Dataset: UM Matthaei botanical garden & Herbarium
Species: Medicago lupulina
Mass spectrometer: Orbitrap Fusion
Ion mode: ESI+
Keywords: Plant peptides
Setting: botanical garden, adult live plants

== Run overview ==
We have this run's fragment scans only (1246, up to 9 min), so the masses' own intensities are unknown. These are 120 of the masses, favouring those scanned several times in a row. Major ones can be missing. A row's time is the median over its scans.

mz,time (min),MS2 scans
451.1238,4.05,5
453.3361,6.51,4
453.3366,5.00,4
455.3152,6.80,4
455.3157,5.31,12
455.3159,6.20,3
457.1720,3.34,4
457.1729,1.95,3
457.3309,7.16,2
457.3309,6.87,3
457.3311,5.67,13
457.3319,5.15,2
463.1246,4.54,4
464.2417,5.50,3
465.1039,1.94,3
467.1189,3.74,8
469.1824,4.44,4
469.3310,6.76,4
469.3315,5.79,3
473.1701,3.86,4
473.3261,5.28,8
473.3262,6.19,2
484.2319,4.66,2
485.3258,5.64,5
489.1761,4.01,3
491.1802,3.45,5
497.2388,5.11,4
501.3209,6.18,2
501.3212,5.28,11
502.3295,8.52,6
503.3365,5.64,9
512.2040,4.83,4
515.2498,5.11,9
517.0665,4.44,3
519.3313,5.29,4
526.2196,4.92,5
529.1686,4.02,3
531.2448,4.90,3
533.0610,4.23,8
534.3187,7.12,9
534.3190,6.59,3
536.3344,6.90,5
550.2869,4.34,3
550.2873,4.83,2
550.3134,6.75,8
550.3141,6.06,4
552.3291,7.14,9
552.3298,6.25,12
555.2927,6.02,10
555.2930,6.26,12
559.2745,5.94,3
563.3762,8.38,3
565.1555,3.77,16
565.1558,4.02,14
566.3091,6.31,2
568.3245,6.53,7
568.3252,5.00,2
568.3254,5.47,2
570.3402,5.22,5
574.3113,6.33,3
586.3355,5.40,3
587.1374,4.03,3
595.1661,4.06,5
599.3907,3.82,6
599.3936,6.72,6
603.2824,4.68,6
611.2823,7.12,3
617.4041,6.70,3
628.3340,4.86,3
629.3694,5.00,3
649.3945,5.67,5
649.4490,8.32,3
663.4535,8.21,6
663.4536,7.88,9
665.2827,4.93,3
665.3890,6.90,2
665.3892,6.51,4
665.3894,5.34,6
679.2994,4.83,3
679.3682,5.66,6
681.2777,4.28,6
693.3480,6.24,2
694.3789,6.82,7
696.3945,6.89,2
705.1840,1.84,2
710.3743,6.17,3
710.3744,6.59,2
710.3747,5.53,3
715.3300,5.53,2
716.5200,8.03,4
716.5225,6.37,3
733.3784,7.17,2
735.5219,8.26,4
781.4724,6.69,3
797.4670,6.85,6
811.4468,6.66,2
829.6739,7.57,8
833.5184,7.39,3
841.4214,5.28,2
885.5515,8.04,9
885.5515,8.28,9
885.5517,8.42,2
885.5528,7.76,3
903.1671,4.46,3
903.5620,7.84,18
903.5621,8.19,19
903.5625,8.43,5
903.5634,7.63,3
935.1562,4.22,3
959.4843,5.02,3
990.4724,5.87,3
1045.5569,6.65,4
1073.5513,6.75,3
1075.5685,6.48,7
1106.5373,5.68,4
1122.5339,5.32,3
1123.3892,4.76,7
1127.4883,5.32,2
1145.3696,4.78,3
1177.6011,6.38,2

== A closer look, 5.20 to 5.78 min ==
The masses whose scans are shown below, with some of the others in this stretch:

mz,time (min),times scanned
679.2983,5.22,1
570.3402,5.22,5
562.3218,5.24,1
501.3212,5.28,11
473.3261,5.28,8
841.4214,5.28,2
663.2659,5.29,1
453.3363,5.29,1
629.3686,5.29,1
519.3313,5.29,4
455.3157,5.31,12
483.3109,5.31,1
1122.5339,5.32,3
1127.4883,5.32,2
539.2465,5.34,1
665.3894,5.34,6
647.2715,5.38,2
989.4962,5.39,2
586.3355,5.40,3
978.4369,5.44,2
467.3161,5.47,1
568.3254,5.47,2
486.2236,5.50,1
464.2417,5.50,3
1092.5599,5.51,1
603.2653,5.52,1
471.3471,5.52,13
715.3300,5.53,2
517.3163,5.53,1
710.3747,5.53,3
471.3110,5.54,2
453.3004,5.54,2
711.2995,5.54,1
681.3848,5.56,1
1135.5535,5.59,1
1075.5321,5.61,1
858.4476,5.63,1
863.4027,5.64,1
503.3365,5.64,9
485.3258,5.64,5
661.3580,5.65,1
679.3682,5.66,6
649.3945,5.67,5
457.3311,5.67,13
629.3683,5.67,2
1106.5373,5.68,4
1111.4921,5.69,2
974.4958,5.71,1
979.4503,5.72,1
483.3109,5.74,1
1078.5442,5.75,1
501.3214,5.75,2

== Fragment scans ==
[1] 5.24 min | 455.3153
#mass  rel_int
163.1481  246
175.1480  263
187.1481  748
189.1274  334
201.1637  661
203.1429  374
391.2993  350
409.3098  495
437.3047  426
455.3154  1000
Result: The ion is C29H43O4+.
Annotated peaks:
  163.1481: C12H19+
  175.1480: C13H19+
  187.1481: C14H19+
  189.1274: C13H17O+
  201.1637: C15H21+
  203.1429: C14H19O+
  391.2993: C28H39O+ (CH2O2 + H2O lost)
  409.3098: C28H41O2+ (CH2O2 lost)
  437.3047: C29H41O3+ (H2O lost)
  455.3154: C29H43O4+ (precursor)

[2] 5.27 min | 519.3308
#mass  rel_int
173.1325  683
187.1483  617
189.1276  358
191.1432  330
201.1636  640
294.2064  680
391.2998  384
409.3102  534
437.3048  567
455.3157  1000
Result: [M+H]+ of C30H46O7; a weak lead is CC1(C)CCC2(C(=O)O)CCC3(C)C(=CCC4C5(C)CC(O)C(O)C(C)(C(=O)O)C5CCC43C)C2C1O or something close to it. Class: Prenol lipids.
Annotated peaks:
  173.1325: C13H17+
  187.1483: C14H19+
  189.1276: C13H17O+
  191.1432: C13H19O+
  201.1636: C15H21+
  391.2998: C28H39O+
  409.3102: C28H41O2+
  437.3048: C29H41O3+
  455.3157: C29H43O4+ (CH2O2 + H2O lost)

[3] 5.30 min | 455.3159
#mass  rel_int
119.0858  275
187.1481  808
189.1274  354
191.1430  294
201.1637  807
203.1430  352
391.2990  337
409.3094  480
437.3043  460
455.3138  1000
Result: The ion is C29H43O4+. May be an in-source fragment.
Annotated peaks:
  119.0858: C9H11+
  187.1481: C14H19+
  189.1274: C13H17O+
  191.1430: C13H19O+
  201.1637: C15H21+
  203.1430: C14H19O+
  391.2990: C28H39O+ (CH2O2 + H2O lost)
  409.3094: C28H41O2+ (CH2O2 lost)
  437.3043: C29H41O3+ (H2O lost)
  455.3138: C29H43O4+ (precursor)

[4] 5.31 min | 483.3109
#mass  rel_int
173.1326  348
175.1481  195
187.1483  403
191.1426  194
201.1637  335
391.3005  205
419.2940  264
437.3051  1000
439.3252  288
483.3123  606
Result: Appears at about the same time as scan 2, and together they fit one molecule, C30H46O7, as [M+H]+ there and [M+H-2H2O]+ here. So this ion is probably C30H43O5+.
Annotated peaks:
  173.1326: C13H17+
  175.1481: C13H19+
  187.1483: C14H19+
  191.1426: C13H19O+
  201.1637: C15H21+
  391.3005: C28H39O+ (C2H4O4 lost)
  419.2940: C29H39O2+ (CH2O2 + H2O lost)
  437.3051: C29H41O3+ (CH2O2 lost)
  483.3123: C30H43O5+ (precursor)

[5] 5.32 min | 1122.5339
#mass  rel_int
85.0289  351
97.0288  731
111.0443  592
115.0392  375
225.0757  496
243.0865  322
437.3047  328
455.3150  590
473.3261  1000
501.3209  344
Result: [M+NH4]+ of C52H80O25; a weak lead is CC1OC(OC2C(OC(=O)C34CCC(C)(C)CC3C3=CCC5C6(C)CC(O)C(OC7OC(C(=O)O)C(O)C(O)C7O)C(C)(C(=O)O)C6CCC5(C)C3(C)CC4O)OCC(O)C2O)C(O)C(O)C1OC1OCC(O)C(O)C1O or something close to it. Class: Prenol lipids.
Annotated peaks:
  85.0289: C4H5O2+
  97.0288: C5H5O2+
  111.0443: C6H7O2+
  115.0392: C5H7O3+
  225.0757: C11H13O5+
  243.0865: C11H15O6+
  437.3047: C29H41O3+
  455.3150: C29H43O4+
  473.3261: C29H45O5+
  501.3209: C30H45O6+
Candidates for C52H80O25 [M+NH4]+, with the chance of each:
  CC1OC(OC2C(OC(=O)C34CCC(C)(C)CC3C3=CCC5C6(C)CC(O)C(OC7OC(C(=O)O)C(O)C(O)C7O)C(C)(C(=O)O)C6CCC5(C)C3(C)CC4O)OCC(O)C2O)C(O)C(O)C1OC1OCC(O)C(O)C1O: 0.11
  not listed: 0.89

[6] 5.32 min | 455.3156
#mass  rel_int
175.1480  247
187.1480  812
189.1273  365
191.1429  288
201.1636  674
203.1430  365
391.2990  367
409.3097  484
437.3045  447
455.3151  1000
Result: The ion is C29H43O4+.
Annotated peaks:
  175.1480: C13H19+
  187.1480: C14H19+
  189.1273: C13H17O+
  191.1429: C13H19O+
  201.1636: C15H21+
  203.1430: C14H19O+
  391.2990: C28H39O+ (CH2O2 + H2O lost)
  409.3097: C28H41O2+ (CH2O2 lost)
  437.3045: C29H41O3+ (H2O lost)
  455.3151: C29H43O4+ (precursor)

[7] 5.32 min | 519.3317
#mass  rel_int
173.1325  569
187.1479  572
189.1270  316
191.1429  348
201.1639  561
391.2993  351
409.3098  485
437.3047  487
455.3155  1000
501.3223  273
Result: Formula C30H46O7, ion [M+H]+. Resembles Bartogenic Acid (CC1(C)CCC2(C(=O)O)CCC3(C)C(=CCC4C5(C)CC(O)C(O)C(C)(C(=O)O)C5CCC43C)C2C1O) but not peak for peak; possibly an isomer. Compound class: Lipids and lipid-like molecules > Prenol lipids.
Annotated peaks:
  173.1325: C13H17+
  187.1479: C14H19+
  189.1270: C13H17O+
  191.1429: C13H19O+
  201.1639: C15H21+
  391.2993: C28H39O+
  437.3047: C29H41O3+
  455.3155: C29H43O4+ (CH2O2 + H2O lost)

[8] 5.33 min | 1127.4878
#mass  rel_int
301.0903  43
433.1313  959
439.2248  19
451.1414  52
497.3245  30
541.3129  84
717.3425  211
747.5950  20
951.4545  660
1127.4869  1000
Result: Comes out with scan 5, and together they fit one molecule, C52H80O25, as [M+NH4]+ there and [M+Na]+ here. [M+Na]+ of C52H80O25; a weak lead is CC1OC(OC2C(OC(=O)C34CCC(C)(C)CC3C3=CCC5C6(C)CC(O)C(OC7OC(C(=O)O)C(O)C(O)C7O)C(C)(C(=O)O)C6CCC5(C)C3(C)CC4O)OCC(O)C2O)C(O)C(O)C1OC1OCC(O)C(O)C1O or something close to it. Class: Prenol lipids.
Annotated peaks:
  301.0903: C11H18NaO8+
  717.3425: C27H57O21+
  951.4545: C46H72NaO19+
  1127.4869: C52H80NaO25+ (precursor)
Candidates for C52H80O25 [M+Na]+, with the chance of each:
  CC1OC(OC2C(OC(=O)C34CCC(C)(C)CC3C3=CCC5C6(C)CC(O)C(OC7OC(C(=O)O)C(O)C(O)C7O)C(C)(C(=O)O)C6CCC5(C)C3(C)CC4O)OCC(O)C2O)C(O)C(O)C1OC1OCC(O)C(O)C1O: 0.36
  CC1OC(OC2COC(OC3C(OC(=O)C45CCC(C)(C)CC4C4=CCC6C7(C)CC(O)C(OC8OC(C(=O)O)C(O)C(O)C8O)C(C)(C(=O)O)C7CCC6(C)C4(C)CC5O)OCC(O)C3O)C(O)C2O)C(O)C(O)C1O: 0.15
  not listed: 0.49

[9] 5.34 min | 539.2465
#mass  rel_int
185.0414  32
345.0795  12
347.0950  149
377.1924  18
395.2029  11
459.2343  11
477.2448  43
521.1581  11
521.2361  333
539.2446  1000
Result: Tentative composition C25H40NaO11+. This scan alone may not settle the call.
Annotated peaks:
  185.0414: C6H10NaO5+
  347.0950: C12H20NaO10+
  377.1924: C19H30NaO6+
  477.2448: C24H38NaO8+ (CH2O3 lost)
  521.2361: C25H38NaO10+ (H2O lost)
  539.2446: C25H40NaO11+ (precursor)

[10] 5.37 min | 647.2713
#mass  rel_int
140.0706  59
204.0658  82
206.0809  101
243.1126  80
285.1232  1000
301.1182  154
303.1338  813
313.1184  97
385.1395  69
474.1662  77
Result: Tentative composition C33H43O13+. This scan alone may not settle the call. Some main peaks are unassigned, so the spectrum may be mixed.

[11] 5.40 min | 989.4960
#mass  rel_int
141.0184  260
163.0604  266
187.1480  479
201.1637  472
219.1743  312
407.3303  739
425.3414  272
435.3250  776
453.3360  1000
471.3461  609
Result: [M+H]+ of C48H76O21; a weak lead is CC1(C)CCC2(C(=O)OC3OC(CO)C(O)C(O)C3O)CCC3(C)C(=CCC4C5(C)CC(O)C(OC6OC(C(=O)O)C(O)C(OC7OC(CO)C(O)C(O)C7O)C6O)C(C)(CO)C5CCC43C)C2C1 or something close to it.
Annotated peaks:
  141.0184: C6H5O4+
  163.0604: C6H11O5+
  187.1480: C14H19+
  201.1637: C15H21+
  219.1743: C15H23O+
  407.3303: C29H43O+
  425.3414: C29H45O2+
  435.3250: C30H43O2+
  453.3360: C30H45O3+
  471.3461: C30H47O4+

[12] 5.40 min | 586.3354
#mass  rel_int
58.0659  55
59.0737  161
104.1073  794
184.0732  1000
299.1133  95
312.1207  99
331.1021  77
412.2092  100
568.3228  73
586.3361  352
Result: Tentative composition C26H53NO11P+. This ion alone may not settle the call.
Annotated peaks:
  58.0659: C3H8N+
  104.1073: C5H14NO+
  184.0732: C5H15NO4P+
  299.1133: C14H19O7+
  312.1207: C11H23NO7P+
  412.2092: C17H35NO8P+
  568.3228: C26H51NO10P+ (H2O lost)
  586.3361: C26H53NO11P+ (precursor)

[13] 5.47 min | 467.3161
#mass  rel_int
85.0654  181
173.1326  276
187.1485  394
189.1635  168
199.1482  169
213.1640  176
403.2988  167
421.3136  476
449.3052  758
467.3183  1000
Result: The ion is C30H43O4+.
Annotated peaks:
  85.0654: C5H9O+
  173.1326: C13H17+
  187.1485: C14H19+
  189.1635: C14H21+
  199.1482: C15H19+
  213.1640: C16H21+
  403.2988: C29H39O+ (CH2O2 + H2O lost)
  449.3052: C30H41O3+ (H2O lost)
  467.3183: C30H43O4+ (precursor)

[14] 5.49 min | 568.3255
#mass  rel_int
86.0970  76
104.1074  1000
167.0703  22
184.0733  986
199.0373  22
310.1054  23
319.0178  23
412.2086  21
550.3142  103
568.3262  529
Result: Tentatively the lipid PC 18:1;O2 (C26H50NO10P, [M+H]+).
Annotated peaks:
  86.0970: C5H12N+
  104.1074: C5H14NO+
  184.0733: C5H15NO4P+
  550.3142: C26H49NO9P+ (H2O lost)
  568.3262: C26H51NO10P+ (precursor)

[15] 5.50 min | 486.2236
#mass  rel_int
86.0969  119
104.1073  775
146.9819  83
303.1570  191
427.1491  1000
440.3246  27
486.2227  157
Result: By mass alone: 104.1073 C5H14NO+, 86.0969 C5H12N+. Commonly read as 104.1073 (choline), though other structures fit. Candidate ion formulas, none certain: C25H32N3O7+, score 0.28. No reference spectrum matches.

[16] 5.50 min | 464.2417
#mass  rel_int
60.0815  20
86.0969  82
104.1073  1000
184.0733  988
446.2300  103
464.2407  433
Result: Candidate ion formulas, none certain: C21H39NO8P+, score 0.89. If right, neutral C21H38NO8P, [M+H]+. If C21H39NO8P+: assigned product ions: 446.2300 C21H37NO7P+, 184.0733 C5H15NO4P+, 104.1073 C5H14NO+, 86.0969 C5H12N+. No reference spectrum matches.

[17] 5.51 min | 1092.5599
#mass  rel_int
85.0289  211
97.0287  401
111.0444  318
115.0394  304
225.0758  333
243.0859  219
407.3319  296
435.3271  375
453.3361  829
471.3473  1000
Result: [M+NH4]+ of C52H82O23; a weak lead is CC1OC(OC2C(OC(=O)C34CCC(C)(C)CC3C3=CCC5C6(C)CC(O)C(OC7OC(C(=O)O)C(O)C(O)C7O)C(C)(CO)C6CCC5(C)C3(C)CC4)OCC(O)C2O)C(O)C(O)C1OC1OCC(O)C(O)C1O or something close to it. Class: Prenol lipids.
Annotated peaks:
  85.0289: C4H5O2+
  97.0287: C5H5O2+
  111.0444: C6H7O2+
  115.0394: C5H7O3+
  225.0758: C11H13O5+
  243.0859: C11H15O6+
  407.3319: C29H43O+
  435.3271: C30H43O2+
  453.3361: C30H45O3+
  471.3473: C30H47O4+
Candidates for C52H82O23 [M+NH4]+, with the chance of each:
  CC1OC(OC2C(OC(=O)C34CCC(C)(C)CC3C3=CCC5C6(C)CC(O)C(OC7OC(C(=O)O)C(O)C(O)C7O)C(C)(CO)C6CCC5(C)C3(C)CC4)OCC(O)C2O)C(O)C(O)C1OC1OCC(O)C(O)C1O: 0.33
  CC1OC(OC2C(OCC34CCC(C)(C)CC3C3=CCC5C6(C)CC(O)C(OC7OC(C(=O)O)C(O)C(O)C7O)C(C)(C(=O)O)C6CCC5(C)C3(C)CC4)OCC(O)C2O)C(O)C(O)C1OC1OCC(O)C(O)C1O: 0.03
  not listed: 0.64

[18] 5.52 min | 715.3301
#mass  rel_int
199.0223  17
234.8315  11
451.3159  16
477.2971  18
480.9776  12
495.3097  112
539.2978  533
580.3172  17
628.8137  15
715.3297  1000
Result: Ion C36H52NaO13+, likely [M+Na]+ of C36H52O13; structure open.
Annotated peaks:
  539.2978: C30H44NaO7+
  715.3297: C36H52NaO13+ (precursor)

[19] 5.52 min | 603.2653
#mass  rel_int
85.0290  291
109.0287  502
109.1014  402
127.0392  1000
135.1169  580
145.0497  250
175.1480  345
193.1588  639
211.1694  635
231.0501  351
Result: The ion is C28H43O14+.
Annotated peaks:
  85.0290: C4H5O2+
  109.0287: C6H5O2+
  109.1014: C8H13+
  127.0392: C6H7O3+
  135.1169: C10H15+
  145.0497: C6H9O4+
  175.1480: C13H19+
  193.1588: C13H21O+
  211.1694: C13H23O2+
  231.0501: C9H11O7+

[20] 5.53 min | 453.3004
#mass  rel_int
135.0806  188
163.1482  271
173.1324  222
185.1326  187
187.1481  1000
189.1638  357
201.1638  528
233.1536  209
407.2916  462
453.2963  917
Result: By mass alone: 173.1324 C13H17+, 163.1482 C12H19+. No formula scored well. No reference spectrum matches.

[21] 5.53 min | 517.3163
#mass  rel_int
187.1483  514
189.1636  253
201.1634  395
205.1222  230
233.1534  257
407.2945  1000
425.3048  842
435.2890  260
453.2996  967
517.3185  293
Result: Ion C30H45O7+, likely [M+H]+ of C30H44O7; structure open.
Annotated peaks:
  187.1483: C14H19+
  189.1636: C14H21+
  201.1634: C15H21+
  205.1222: C13H17O2+
  233.1534: C15H21O2+
  407.2945: C28H39O2+
  425.3048: C28H41O3+ (C2H4O4 lost)
  435.2890: C29H39O3+
  453.2996: C29H41O4+ (CH2O2 + H2O lost)
  517.3185: C30H45O7+ (precursor)

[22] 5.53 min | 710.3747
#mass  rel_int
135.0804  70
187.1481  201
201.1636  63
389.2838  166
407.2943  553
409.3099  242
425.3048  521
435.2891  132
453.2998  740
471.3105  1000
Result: Comes out with scan 18, and the two masses fit one molecule, C36H52O13, as [M+Na]+ there and [M+NH4]+ here. The ion is then C36H56NO13+.
Annotated peaks:
  135.0804: C9H11O+
  187.1481: C14H19+
  201.1636: C15H21+
  389.2838: C28H37O+
  407.2943: C28H39O2+
  409.3099: C28H41O2+
  425.3048: C28H41O3+
  435.2891: C29H39O3+
  453.2998: C29H41O4+
  471.3105: C29H43O5+

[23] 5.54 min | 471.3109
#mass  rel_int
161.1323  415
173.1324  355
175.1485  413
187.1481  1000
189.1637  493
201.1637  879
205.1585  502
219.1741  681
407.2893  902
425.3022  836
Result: By mass alone: 173.1324 C13H17+, 161.1323 C12H17+. No formula scored well. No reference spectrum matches.

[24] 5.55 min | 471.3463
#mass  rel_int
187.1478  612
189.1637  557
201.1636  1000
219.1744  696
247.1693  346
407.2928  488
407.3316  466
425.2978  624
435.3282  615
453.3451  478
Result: Ion C30H47O4+, likely [M+H]+ of C30H46O4; structure open. Class: Prenol lipids.
Annotated peaks:
  187.1478: C14H19+
  189.1637: C14H21+
  201.1636: C15H21+
  219.1744: C15H23O+
  247.1693: C16H23O2+
  407.3316: C29H43O+ (CH2O2 + H2O lost)
  435.3282: C30H43O2+ (2 H2O lost)

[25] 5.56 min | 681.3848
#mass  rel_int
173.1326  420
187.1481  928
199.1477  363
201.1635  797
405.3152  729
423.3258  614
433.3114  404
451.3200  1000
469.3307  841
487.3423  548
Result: Ion C36H57O12+, likely [M+H]+ of C36H56O12; structure open.
Annotated peaks:
  173.1326: C13H17+
  187.1481: C14H19+
  199.1477: C15H19+
  201.1635: C15H21+
  405.3152: C29H41O+
  423.3258: C29H43O2+
  451.3200: C30H43O3+
  469.3307: C30H45O4+
  487.3423: C30H47O5+

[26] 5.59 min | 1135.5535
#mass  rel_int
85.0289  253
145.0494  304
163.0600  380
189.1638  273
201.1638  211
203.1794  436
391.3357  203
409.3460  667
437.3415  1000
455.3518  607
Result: Ion C54H87O25+, likely [M+H]+ of C54H86O25; structure open.
Annotated peaks:
  85.0289: C4H5O2+
  145.0494: C6H9O4+
  163.0600: C6H11O5+
  189.1638: C14H21+
  201.1638: C15H21+
  203.1794: C15H23+
  391.3357: C29H43+
  409.3460: C29H45O+
  437.3415: C30H45O2+
  455.3518: C30H47O3+

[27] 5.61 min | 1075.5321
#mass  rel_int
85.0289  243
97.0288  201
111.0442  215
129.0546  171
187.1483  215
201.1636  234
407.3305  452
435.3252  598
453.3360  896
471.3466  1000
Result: [M+H]+ of C52H82O23; a weak lead is CC1OC(OC2C(OC(=O)C34CCC(C)(C)CC3C3=CCC5C6(C)CC(O)C(OC7OC(C(=O)O)C(O)C(O)C7O)C(C)(CO)C6CCC5(C)C3(C)CC4)OCC(O)C2O)C(O)C(O)C1OC1OCC(O)C(O)C1O or something close to it. Class: Prenol lipids.
Annotated peaks:
  85.0289: C4H5O2+
  97.0288: C5H5O2+
  111.0442: C6H7O2+
  129.0546: C6H9O3+
  187.1483: C14H19+
  201.1636: C15H21+
  407.3305: C29H43O+
  435.3252: C30H43O2+
  453.3360: C30H45O3+
  471.3466: C30H47O4+
Candidates for C52H82O23 [M+H]+, with the chance of each:
  CC1OC(OC2C(OC(=O)C34CCC(C)(C)CC3C3=CCC5C6(C)CC(O)C(OC7OC(C(=O)O)C(O)C(O)C7O)C(C)(CO)C6CCC5(C)C3(C)CC4)OCC(O)C2O)C(O)C(O)C1OC1OCC(O)C(O)C1O: 0.16
  not listed: 0.84

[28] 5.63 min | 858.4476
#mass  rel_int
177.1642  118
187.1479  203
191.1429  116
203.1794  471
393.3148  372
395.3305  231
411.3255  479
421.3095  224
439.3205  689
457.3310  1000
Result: [M+NH4]+ of C42H64O17; a weak lead is CC1(C)CCC2(C(=O)OC3OC(CO)C(O)C(O)C3O)CCC3(C)C(=CCC4C5(C)CC(O)C(OC6OC(C(=O)O)C(O)C(O)C6O)C(C)(C(=O)O)C5CCC43C)C2C1 or something close to it.
Annotated peaks:
  177.1642: C13H21+
  187.1479: C14H19+
  191.1429: C13H19O+
  203.1794: C15H23+
  393.3148: C28H41O+
  395.3305: C28H43O+
  411.3255: C28H43O2+
  421.3095: C29H41O2+
  439.3205: C29H43O3+
  457.3310: C29H45O4+

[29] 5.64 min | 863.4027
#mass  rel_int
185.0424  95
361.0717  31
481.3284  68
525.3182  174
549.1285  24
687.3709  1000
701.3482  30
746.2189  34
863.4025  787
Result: Elutes with scan 28, and the two masses fit one molecule, C42H64O17, as [M+NH4]+ there and [M+Na]+ here. The ion is then C42H64NaO17+.
Annotated peaks:
  185.0424: C6H10NaO5+
  481.3284: C29H46NaO4+
  525.3182: C30H46NaO6+
  687.3709: C36H56NaO11+
  863.4025: C42H64NaO17+ (precursor)
Candidates for C42H64O17 [M+Na]+, with the chance of each:
  CC1(C)CCC2(C(=O)OC3OC(CO)C(O)C(O)C3O)CCC3(C)C(=CCC4C5(C)CC(O)C(OC6OC(C(=O)O)C(O)C(O)C6O)C(C)(C(=O)O)C5CCC43C)C2C1: 0.07
  CC1(C)CCC2(C(=O)OC3OC(CO)C(O)C(O)C3O)CCC3(C)C(=CCC4C5(C)CC(O)C(OC6OC(C(=O)O)C(O)C(O)C6O)C(C)(C=O)C5CCC43C)C2C1O (in silico): 0.05
  CC1CCC2(C(=O)OC3OC(CO)C(O)C(O)C3O)CCC3(C)C(=CCC4C5(C)CC(O)C(OC6OC(C(=O)O)C(O)C(O)C6O)C(C)(C=O)C5CCC43C)C2C1(C)O (in silico): 0.04
  not listed: 0.84

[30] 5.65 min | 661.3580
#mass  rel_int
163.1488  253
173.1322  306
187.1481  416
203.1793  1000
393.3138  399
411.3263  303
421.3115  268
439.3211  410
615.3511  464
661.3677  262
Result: The ion is C36H53O11+.
Annotated peaks:
  163.1488: C12H19+
  173.1322: C13H17+
  187.1481: C14H19+
  203.1793: C15H23+
  393.3138: C28H41O+
  411.3263: C28H43O2+
  421.3115: C29H41O2+
  439.3211: C29H43O3+
  615.3511: C35H51O9+ (CH2O2 lost)

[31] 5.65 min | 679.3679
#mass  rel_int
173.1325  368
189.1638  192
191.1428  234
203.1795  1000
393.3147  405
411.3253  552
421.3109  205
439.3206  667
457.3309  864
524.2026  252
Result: Ion C36H55O12+, likely [M+H]+ of C36H54O12; structure open.
Annotated peaks:
  173.1325: C13H17+
  189.1638: C14H21+
  191.1428: C13H19O+
  203.1795: C15H23+
  393.3147: C28H41O+
  411.3253: C28H43O2+
  421.3109: C29H41O2+
  439.3206: C29H43O3+
  457.3309: C29H45O4+

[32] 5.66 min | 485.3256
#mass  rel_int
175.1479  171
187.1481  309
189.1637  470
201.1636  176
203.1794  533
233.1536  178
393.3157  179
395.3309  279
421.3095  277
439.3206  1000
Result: Ion C30H45O5+, likely [M+H]+ of C30H44O5; structure open.
Annotated peaks:
  175.1479: C13H19+
  187.1481: C14H19+
  189.1637: C14H21+
  201.1636: C15H21+
  203.1794: C15H23+
  233.1536: C15H21O2+
  393.3157: C28H41O+ (C2H4O4 lost)
  395.3309: C28H43O+ (C2H2O4 lost)
  421.3095: C29H41O2+ (CH2O2 + H2O lost)
  439.3206: C29H43O3+ (CH2O2 lost)
Candidates for C30H44O5 [M+H]+, with the chance of each:
  C=C(C)C1CCC2(C(=O)O)CCC3(C(=O)O)C(CCC4C5(C)CCC(=O)C(C)(C)C5CCC43C)C12: 0.20
  CC1CCC2(C(=O)O)CCC3(C)C(=CCC4C5(C)CCC(O)C(C)(C(=O)O)C5=CCC43C)C2C1C: 0.04
  not listed: 0.76

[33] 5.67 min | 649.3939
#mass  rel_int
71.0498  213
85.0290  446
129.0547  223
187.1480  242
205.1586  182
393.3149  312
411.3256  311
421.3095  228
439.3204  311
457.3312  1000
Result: Ion C36H57O10+, likely [M+H]+ of C36H56O10; structure open.
Annotated peaks:
  71.0498: C4H7O+
  85.0290: C4H5O2+
  129.0547: C6H9O3+
  187.1480: C14H19+
  205.1586: C14H21O+
  393.3149: C28H41O+
  411.3256: C28H43O2+
  421.3095: C29H41O2+
  439.3204: C29H43O3+
  457.3312: C29H45O4+

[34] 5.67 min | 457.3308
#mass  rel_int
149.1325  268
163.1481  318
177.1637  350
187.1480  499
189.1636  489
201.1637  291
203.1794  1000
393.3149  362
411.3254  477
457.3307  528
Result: Level 3: related to the [M+H]+ ion of Maslinic acid, CC1(C)CCC2(C(=O)O)CCC3(C)C(=CCC4C5(C)CC(O)C(O)C(C)(C)C5CCC43C)C2C1, with -CH4 (-16.0313 Da). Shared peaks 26, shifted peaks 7. That gives C29H44O4 ([M+H]+). The scaffold is a hypothesis.
Annotated peaks:
  149.1325: C11H17+
  163.1481: C12H19+
  177.1637: C13H21+
  187.1480: C14H19+
  189.1636: C14H21+
  201.1637: C15H21+
  203.1794: C15H23+
  393.3149: C28H41O+ (CH2O2 + H2O lost)
  411.3254: C28H43O2+ (CH2O2 lost)
  457.3307: C29H45O4+ (precursor)

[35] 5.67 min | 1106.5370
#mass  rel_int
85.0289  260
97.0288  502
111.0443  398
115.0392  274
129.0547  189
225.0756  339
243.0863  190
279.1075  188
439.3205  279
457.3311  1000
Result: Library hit: 3-GluA-28-Xyl(1-4)Rha(1-2)Ara Medicagenic acid (NMR); C52H80O24; [M+NH4]+; CC1OC(OC2C(OC(=O)C34CCC(C)(C)CC3C3=CCC5C6(C)CC(O)C(OC7OC(C(=O)O)C(O)C(O)C7O)C(C)(C(=O)O)C6CCC5(C)C3(C)CC4)OCC(O)C2O)C(O)C(O)C1OC1OCC(O)C(O)C1O. No standard was run, so an isomer is possible. (Lipids and lipid-like molecules / Prenol lipids).
Annotated peaks:
  85.0289: C4H5O2+
  97.0288: C5H5O2+
  111.0443: C6H7O2+
  115.0392: C5H7O3+
  129.0547: C6H9O3+
  225.0756: C11H13O5+
  243.0863: C11H15O6+
  279.1075: C11H19O8+
  439.3205: C29H43O3+
  457.3311: C29H45O4+

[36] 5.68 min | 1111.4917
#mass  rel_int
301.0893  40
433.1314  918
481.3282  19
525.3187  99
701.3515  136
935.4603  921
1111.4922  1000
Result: Comes out with scan 35, and the two masses fit one molecule, C52H80O24, as [M+NH4]+ there and [M+Na]+ here. Tentative: 3-GluA-28-Xyl(1-4)Rha(1-2)Ara Medicagenic acid (NMR) (C52H80O24, [M+Na]+), CC1OC(OC2C(OC(=O)C34CCC(C)(C)CC3C3=CCC5C6(C)CC(O)C(OC7OC(C(=O)O)C(O)C(O)C7O)C(C)(C(=O)O)C6CCC5(C)C3(C)CC4)OCC(O)C2O)C(O)C(O)C1OC1OCC(O)C(O)C1O, or a close isomer. (Prenol lipids).
Annotated peaks:
  301.0893: C11H18NaO8+
  433.1314: C16H26NaO12+
  481.3282: C29H46NaO4+
  935.4603: C46H72NaO18+
  1111.4922: C52H80NaO24+ (precursor)

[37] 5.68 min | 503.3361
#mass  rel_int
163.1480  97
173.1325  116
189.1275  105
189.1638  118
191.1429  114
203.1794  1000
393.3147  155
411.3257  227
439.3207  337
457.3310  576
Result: Likely Medicagenic acid, CC1(C)CCC2(C(=O)O)CCC3(C)C(=CCC4C5(C)CC(O)C(O)C(C)(C(=O)O)C5CCC43C)C2C1 or a close isomer (C30H46O6, [M+H]+).
Annotated peaks:
  163.1480: C12H19+
  173.1325: C13H17+
  189.1275: C13H17O+
  189.1638: C14H21+
  191.1429: C13H19O+
  203.1794: C15H23+
  393.3147: C28H41O+
  411.3257: C28H43O2+ (C2H4O4 lost)
  439.3207: C29H43O3+ (CH2O2 + H2O lost)
  457.3310: C29H45O4+ (CH2O2 lost)
Candidates for C30H46O6 [M+H]+, with the chance of each:
  Medicagenic acid, CC1(C)CCC2(C(=O)O)CCC3(C)C(=CCC4C5(C)CC(O)C(O)C(C)(C(=O)O)C5CCC43C)C2C1: 0.42
  not listed: 0.58

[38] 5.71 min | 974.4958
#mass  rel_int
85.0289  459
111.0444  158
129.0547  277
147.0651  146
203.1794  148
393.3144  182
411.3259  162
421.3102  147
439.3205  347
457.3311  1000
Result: [M+NH4]+ of C47H72O20; a weak lead is CC1OC(OC2C(OC(=O)C34CCC(C)(C)CC3C3=CCC5C6(C)CC(O)C(OC7OC(C(=O)O)C(O)C(O)C7O)C(C)(C(=O)O)C6CCC5(C)C3(C)CC4)OCC(O)C2O)C(O)C(O)C1O or something close to it. Class: Prenol lipids.
Annotated peaks:
  85.0289: C4H5O2+
  111.0444: C6H7O2+
  129.0547: C6H9O3+
  147.0651: C6H11O4+
  203.1794: C15H23+
  393.3144: C28H41O+
  411.3259: C28H43O2+
  421.3102: C29H41O2+
  439.3205: C29H43O3+
  457.3311: C29H45O4+
Candidates for C47H72O20 [M+NH4]+, with the chance of each:
  CC1OC(OC2C(OC(=O)C34CCC(C)(C)CC3C3=CCC5C6(C)CC(O)C(OC7OC(C(=O)O)C(O)C(O)C7O)C(C)(C(=O)O)C6CCC5(C)C3(C)CC4)OCC(O)C2O)C(O)C(O)C1O: 0.32
  CC1OC(OC(=O)C23CCC(C)(C)CC2C2=CCC4C5(C)CC(O)C(OC6OC(C(=O)O)C(O)C(O)C6O)C(C)(C(=O)O)C5CCC4(C)C2(C)CC3)C(OC2OCC(O)C(O)C2O)C(O)C1O (in silico): 0.03
  not listed: 0.65

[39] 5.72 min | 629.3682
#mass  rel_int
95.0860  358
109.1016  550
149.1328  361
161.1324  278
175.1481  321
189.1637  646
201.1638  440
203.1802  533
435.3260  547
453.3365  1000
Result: The ion is C36H53O9+.
Annotated peaks:
  95.0860: C7H11+
  109.1016: C8H13+
  149.1328: C11H17+
  161.1324: C12H17+
  175.1481: C13H19+
  189.1637: C14H21+
  201.1638: C15H21+
  203.1802: C15H23+
  435.3260: C30H43O2+
  453.3365: C30H45O3+

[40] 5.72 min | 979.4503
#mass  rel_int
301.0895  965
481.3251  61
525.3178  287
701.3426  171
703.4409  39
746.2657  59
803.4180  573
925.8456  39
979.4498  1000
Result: Appears at about the same time as scan 38, and together they fit one molecule, C47H72O20, as [M+NH4]+ there and [M+Na]+ here. [M+Na]+ of C47H72O20; a weak lead is CC1OC(OC2C(OC(=O)C34CCC(C)(C)CC3C3=CCC5C6(C)CC(O)C(OC7OC(C(=O)O)C(O)C(O)C7O)C(C)(C(=O)O)C6CCC5(C)C3(C)CC4)OCC(O)C2O)C(O)C(O)C1O or something close to it. Class: Prenol lipids.
Annotated peaks:
  301.0895: C11H18NaO8+
  803.4180: C41H64NaO14+
  979.4498: C47H72NaO20+ (precursor)

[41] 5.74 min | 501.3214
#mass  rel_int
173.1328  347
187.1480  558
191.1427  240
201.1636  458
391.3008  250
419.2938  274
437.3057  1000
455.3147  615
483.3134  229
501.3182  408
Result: Ion C30H45O6+, likely [M+H]+ of C30H44O6; structure open.
Annotated peaks:
  173.1328: C13H17+
  187.1480: C14H19+
  191.1427: C13H19O+
  201.1636: C15H21+
  391.3008: C28H39O+
  419.2938: C29H39O2+
  437.3057: C29H41O3+ (CH2O2 + H2O lost)
  455.3147: C29H43O4+ (CH2O2 lost)
  483.3134: C30H43O5+ (H2O lost)
  501.3182: C30H45O6+ (precursor)

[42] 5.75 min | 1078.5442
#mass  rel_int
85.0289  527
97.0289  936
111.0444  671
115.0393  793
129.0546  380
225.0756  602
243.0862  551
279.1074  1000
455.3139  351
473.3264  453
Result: Ion C51H84NO23+, likely [M+NH4]+ of C51H80O23; structure open.
Annotated peaks:
  85.0289: C4H5O2+
  97.0289: C5H5O2+
  111.0444: C6H7O2+
  115.0393: C5H7O3+
  129.0546: C6H9O3+
  225.0756: C11H13O5+
  243.0862: C11H15O6+
  279.1074: C11H19O8+
  473.3264: C29H45O5+

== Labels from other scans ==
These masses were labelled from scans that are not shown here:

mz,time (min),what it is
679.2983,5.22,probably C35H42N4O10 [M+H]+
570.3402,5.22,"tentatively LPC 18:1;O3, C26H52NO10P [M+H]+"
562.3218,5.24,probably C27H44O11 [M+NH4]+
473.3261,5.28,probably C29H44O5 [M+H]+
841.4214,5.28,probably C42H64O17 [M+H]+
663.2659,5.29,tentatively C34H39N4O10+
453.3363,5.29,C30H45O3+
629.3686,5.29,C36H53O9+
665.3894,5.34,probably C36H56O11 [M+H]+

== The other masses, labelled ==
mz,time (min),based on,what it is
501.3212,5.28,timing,probably [M+H-H2O]+ of the molecule that gives 519.3313 (C30H46O7)
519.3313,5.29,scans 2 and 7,"tentatively CC1(C)CCC2(C(=O)O)CCC3(C)C(=CCC4C5(C)CC(O)C(O)C(C)(C(=O)O)C5CCC43C)C2C1O or an isomer, C30H46O7 [M+H]+"
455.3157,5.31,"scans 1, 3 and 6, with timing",probably [M+H-H2O]+ of the molecule that gives 473.3261 (C29H44O5)
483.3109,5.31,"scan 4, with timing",probably [M+H-2H2O]+ of the molecule that gives 519.3313 (C30H46O7)
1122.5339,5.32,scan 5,"tentatively CC1OC(OC2C(OC(=O)C34CCC(C)(C)CC3C3=CCC5C6(C)CC(O)C(OC7OC(C(=O)O)C(O)C(O)C7O)C(C)(C(=O)O)C6CCC5(C)C3(C)CC4O)OCC(O)C2O)C(O)C(O)C1OC1OCC(O)C(O)C1O or an isomer, C52H80O25 [M+NH4]+"
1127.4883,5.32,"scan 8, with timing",probably [M+Na]+ of the molecule that gives 1122.5339 (C52H80O25)
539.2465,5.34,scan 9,tentatively C25H40NaO11+
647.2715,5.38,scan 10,tentatively C33H43O13+ (the spectrum may be mixed)
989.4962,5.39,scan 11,"tentatively CC1(C)CCC2(C(=O)OC3OC(CO)C(O)C(O)C3O)CCC3(C)C(=CCC4C5(C)CC(O)C(OC6OC(C(=O)O)C(O)C(OC7OC(CO)C(O)C(O)C7O)C6O)C(C)(CO)C5CCC43C)C2C1 or an isomer, C48H76O21 [M+H]+"
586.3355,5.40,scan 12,tentatively C26H53NO11P+
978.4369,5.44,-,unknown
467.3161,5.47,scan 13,C30H43O4+
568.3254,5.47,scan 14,"tentatively PC 18:1;O2, C26H50NO10P [M+H]+"
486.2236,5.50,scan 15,unknown
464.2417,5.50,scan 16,unknown
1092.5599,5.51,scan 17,"tentatively CC1OC(OC2C(OC(=O)C34CCC(C)(C)CC3C3=CCC5C6(C)CC(O)C(OC7OC(C(=O)O)C(O)C(O)C7O)C(C)(CO)C6CCC5(C)C3(C)CC4)OCC(O)C2O)C(O)C(O)C1OC1OCC(O)C(O)C1O or an isomer, C52H82O23 [M+NH4]+"
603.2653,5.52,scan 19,C28H43O14+
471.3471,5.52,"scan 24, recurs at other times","probably C30H46O4 [M+H]+ (perhaps background, or a peak's tail)"
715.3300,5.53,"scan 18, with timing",probably [M+Na]+ of the molecule that gives 710.3747 (C36H52O13)
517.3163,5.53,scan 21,probably C30H44O7 [M+H]+
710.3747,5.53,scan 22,probably C36H52O13 [M+NH4]+
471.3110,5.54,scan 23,unknown
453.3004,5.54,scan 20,unknown
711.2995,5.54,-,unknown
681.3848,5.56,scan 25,probably C36H56O12 [M+H]+
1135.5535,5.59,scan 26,probably C54H86O25 [M+H]+
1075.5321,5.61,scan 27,"tentatively CC1OC(OC2C(OC(=O)C34CCC(C)(C)CC3C3=CCC5C6(C)CC(O)C(OC7OC(C(=O)O)C(O)C(O)C7O)C(C)(CO)C6CCC5(C)C3(C)CC4)OCC(O)C2O)C(O)C(O)C1OC1OCC(O)C(O)C1O or an isomer, C52H82O23 [M+H]+"
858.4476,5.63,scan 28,"tentatively CC1(C)CCC2(C(=O)OC3OC(CO)C(O)C(O)C3O)CCC3(C)C(=CCC4C5(C)CC(O)C(OC6OC(C(=O)O)C(O)C(O)C6O)C(C)(C(=O)O)C5CCC43C)C2C1 or an isomer, C42H64O17 [M+NH4]+"
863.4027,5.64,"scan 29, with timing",probably [M+Na]+ of the molecule that gives 858.4476 (C42H64O17)
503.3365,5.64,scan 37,"likely Medicagenic acid or an isomer, C30H46O6 [M+H]+"
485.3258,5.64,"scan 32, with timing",probably [M+H-H2O]+ of the molecule that gives 503.3365 (likely Medicagenic acid or an isomer)
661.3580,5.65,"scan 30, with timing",probably [M+H-H2O]+ of the molecule that gives 679.3682 (C36H54O12)
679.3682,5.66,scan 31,probably C36H54O12 [M+H]+
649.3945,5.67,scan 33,probably C36H56O10 [M+H]+
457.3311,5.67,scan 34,probably C29H44O4 [M+H]+
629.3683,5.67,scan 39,C36H53O9+
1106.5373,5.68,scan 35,"putatively 3-GluA-28-Xyl(1-4)Rha(1-2)Ara Medicagenic acid (NMR) or an isomer, C52H80O24 [M+NH4]+"
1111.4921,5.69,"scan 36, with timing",probably [M+Na]+ of the molecule that gives 1106.5373 (C52H80O24)
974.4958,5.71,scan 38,"tentatively CC1OC(OC2C(OC(=O)C34CCC(C)(C)CC3C3=CCC5C6(C)CC(O)C(OC7OC(C(=O)O)C(O)C(O)C7O)C(C)(C(=O)O)C6CCC5(C)C3(C)CC4)OCC(O)C2O)C(O)C(O)C1O or an isomer, C47H72O20 [M+NH4]+"
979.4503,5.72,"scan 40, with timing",probably [M+Na]+ of the molecule that gives 974.4958 (C47H72O20)
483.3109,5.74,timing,probably [M+H-H2O]+ of the molecule that gives 501.3214 (C30H44O6)
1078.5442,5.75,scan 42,probably C51H80O23 [M+NH4]+
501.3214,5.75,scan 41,probably C30H44O6 [M+H]+

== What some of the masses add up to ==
- At 5.28 min, 2 masses probably come from one molecule, C29H44O5: 473.3261 [M+H]+ and 455.3157 [M+H-H2O]+.
- At 5.29 min, 3 masses probably come from one molecule, tentatively CC1(C)CCC2(C(=O)O)CCC3(C)C(=CCC4C5(C)CC(O)C(O)C(C)(C(=O)O)C5CCC43C)C2C1O or an isomer (C30H46O7): 519.3313 [M+H]+, 501.3212 [M+H-H2O]+ and 483.3109 [M+H-2H2O]+.
- At 5.32 min, 2 masses probably come from one molecule, tentatively CC1OC(OC2C(OC(=O)C34CCC(C)(C)CC3C3=CCC5C6(C)CC(O)C(OC7OC(C(=O)O)C(O)C(O)C7O)C(C)(C(=O)O)C6CCC5(C)C3(C)CC4O)OCC(O)C2O)C(O)C(O)C1OC1OCC(O)C(O)C1O or an isomer (C52H80O25): 1122.5339 [M+NH4]+ and 1127.4883 [M+Na]+.
- At 5.53 min, 2 masses probably come from one molecule, C36H52O13: 710.3747 [M+NH4]+ and 715.3300 [M+Na]+.
- At 5.63 min, 2 masses probably come from one molecule, tentatively CC1(C)CCC2(C(=O)OC3OC(CO)C(O)C(O)C3O)CCC3(C)C(=CCC4C5(C)CC(O)C(OC6OC(C(=O)O)C(O)C(O)C6O)C(C)(C(=O)O)C5CCC43C)C2C1 or an isomer (C42H64O17): 858.4476 [M+NH4]+ and 863.4027 [M+Na]+.
- At 5.64 min, 2 masses probably come from one molecule, likely Medicagenic acid or an isomer (C30H46O6): 503.3365 [M+H]+ and 485.3258 [M+H-H2O]+.
- At 5.66 min, 2 masses probably come from one molecule, C36H54O12: 679.3682 [M+H]+ and 661.3580 [M+H-H2O]+.
- At 5.68 min, 2 masses probably come from one molecule, putatively 3-GluA-28-Xyl(1-4)Rha(1-2)Ara Medicagenic acid (NMR) or an isomer (C52H80O24): 1106.5373 [M+NH4]+ and 1111.4921 [M+Na]+.
- At 5.71 min, 2 masses probably come from one molecule, tentatively CC1OC(OC2C(OC(=O)C34CCC(C)(C)CC3C3=CCC5C6(C)CC(O)C(OC7OC(C(=O)O)C(O)C(O)C7O)C(C)(C(=O)O)C6CCC5(C)C3(C)CC4)OCC(O)C2O)C(O)C(O)C1O or an isomer (C47H72O20): 974.4958 [M+NH4]+ and 979.4503 [M+Na]+.
- At 5.75 min, 2 masses probably come from one molecule, C30H44O6: 501.3214 [M+H]+ and 483.3109 [M+H-H2O]+.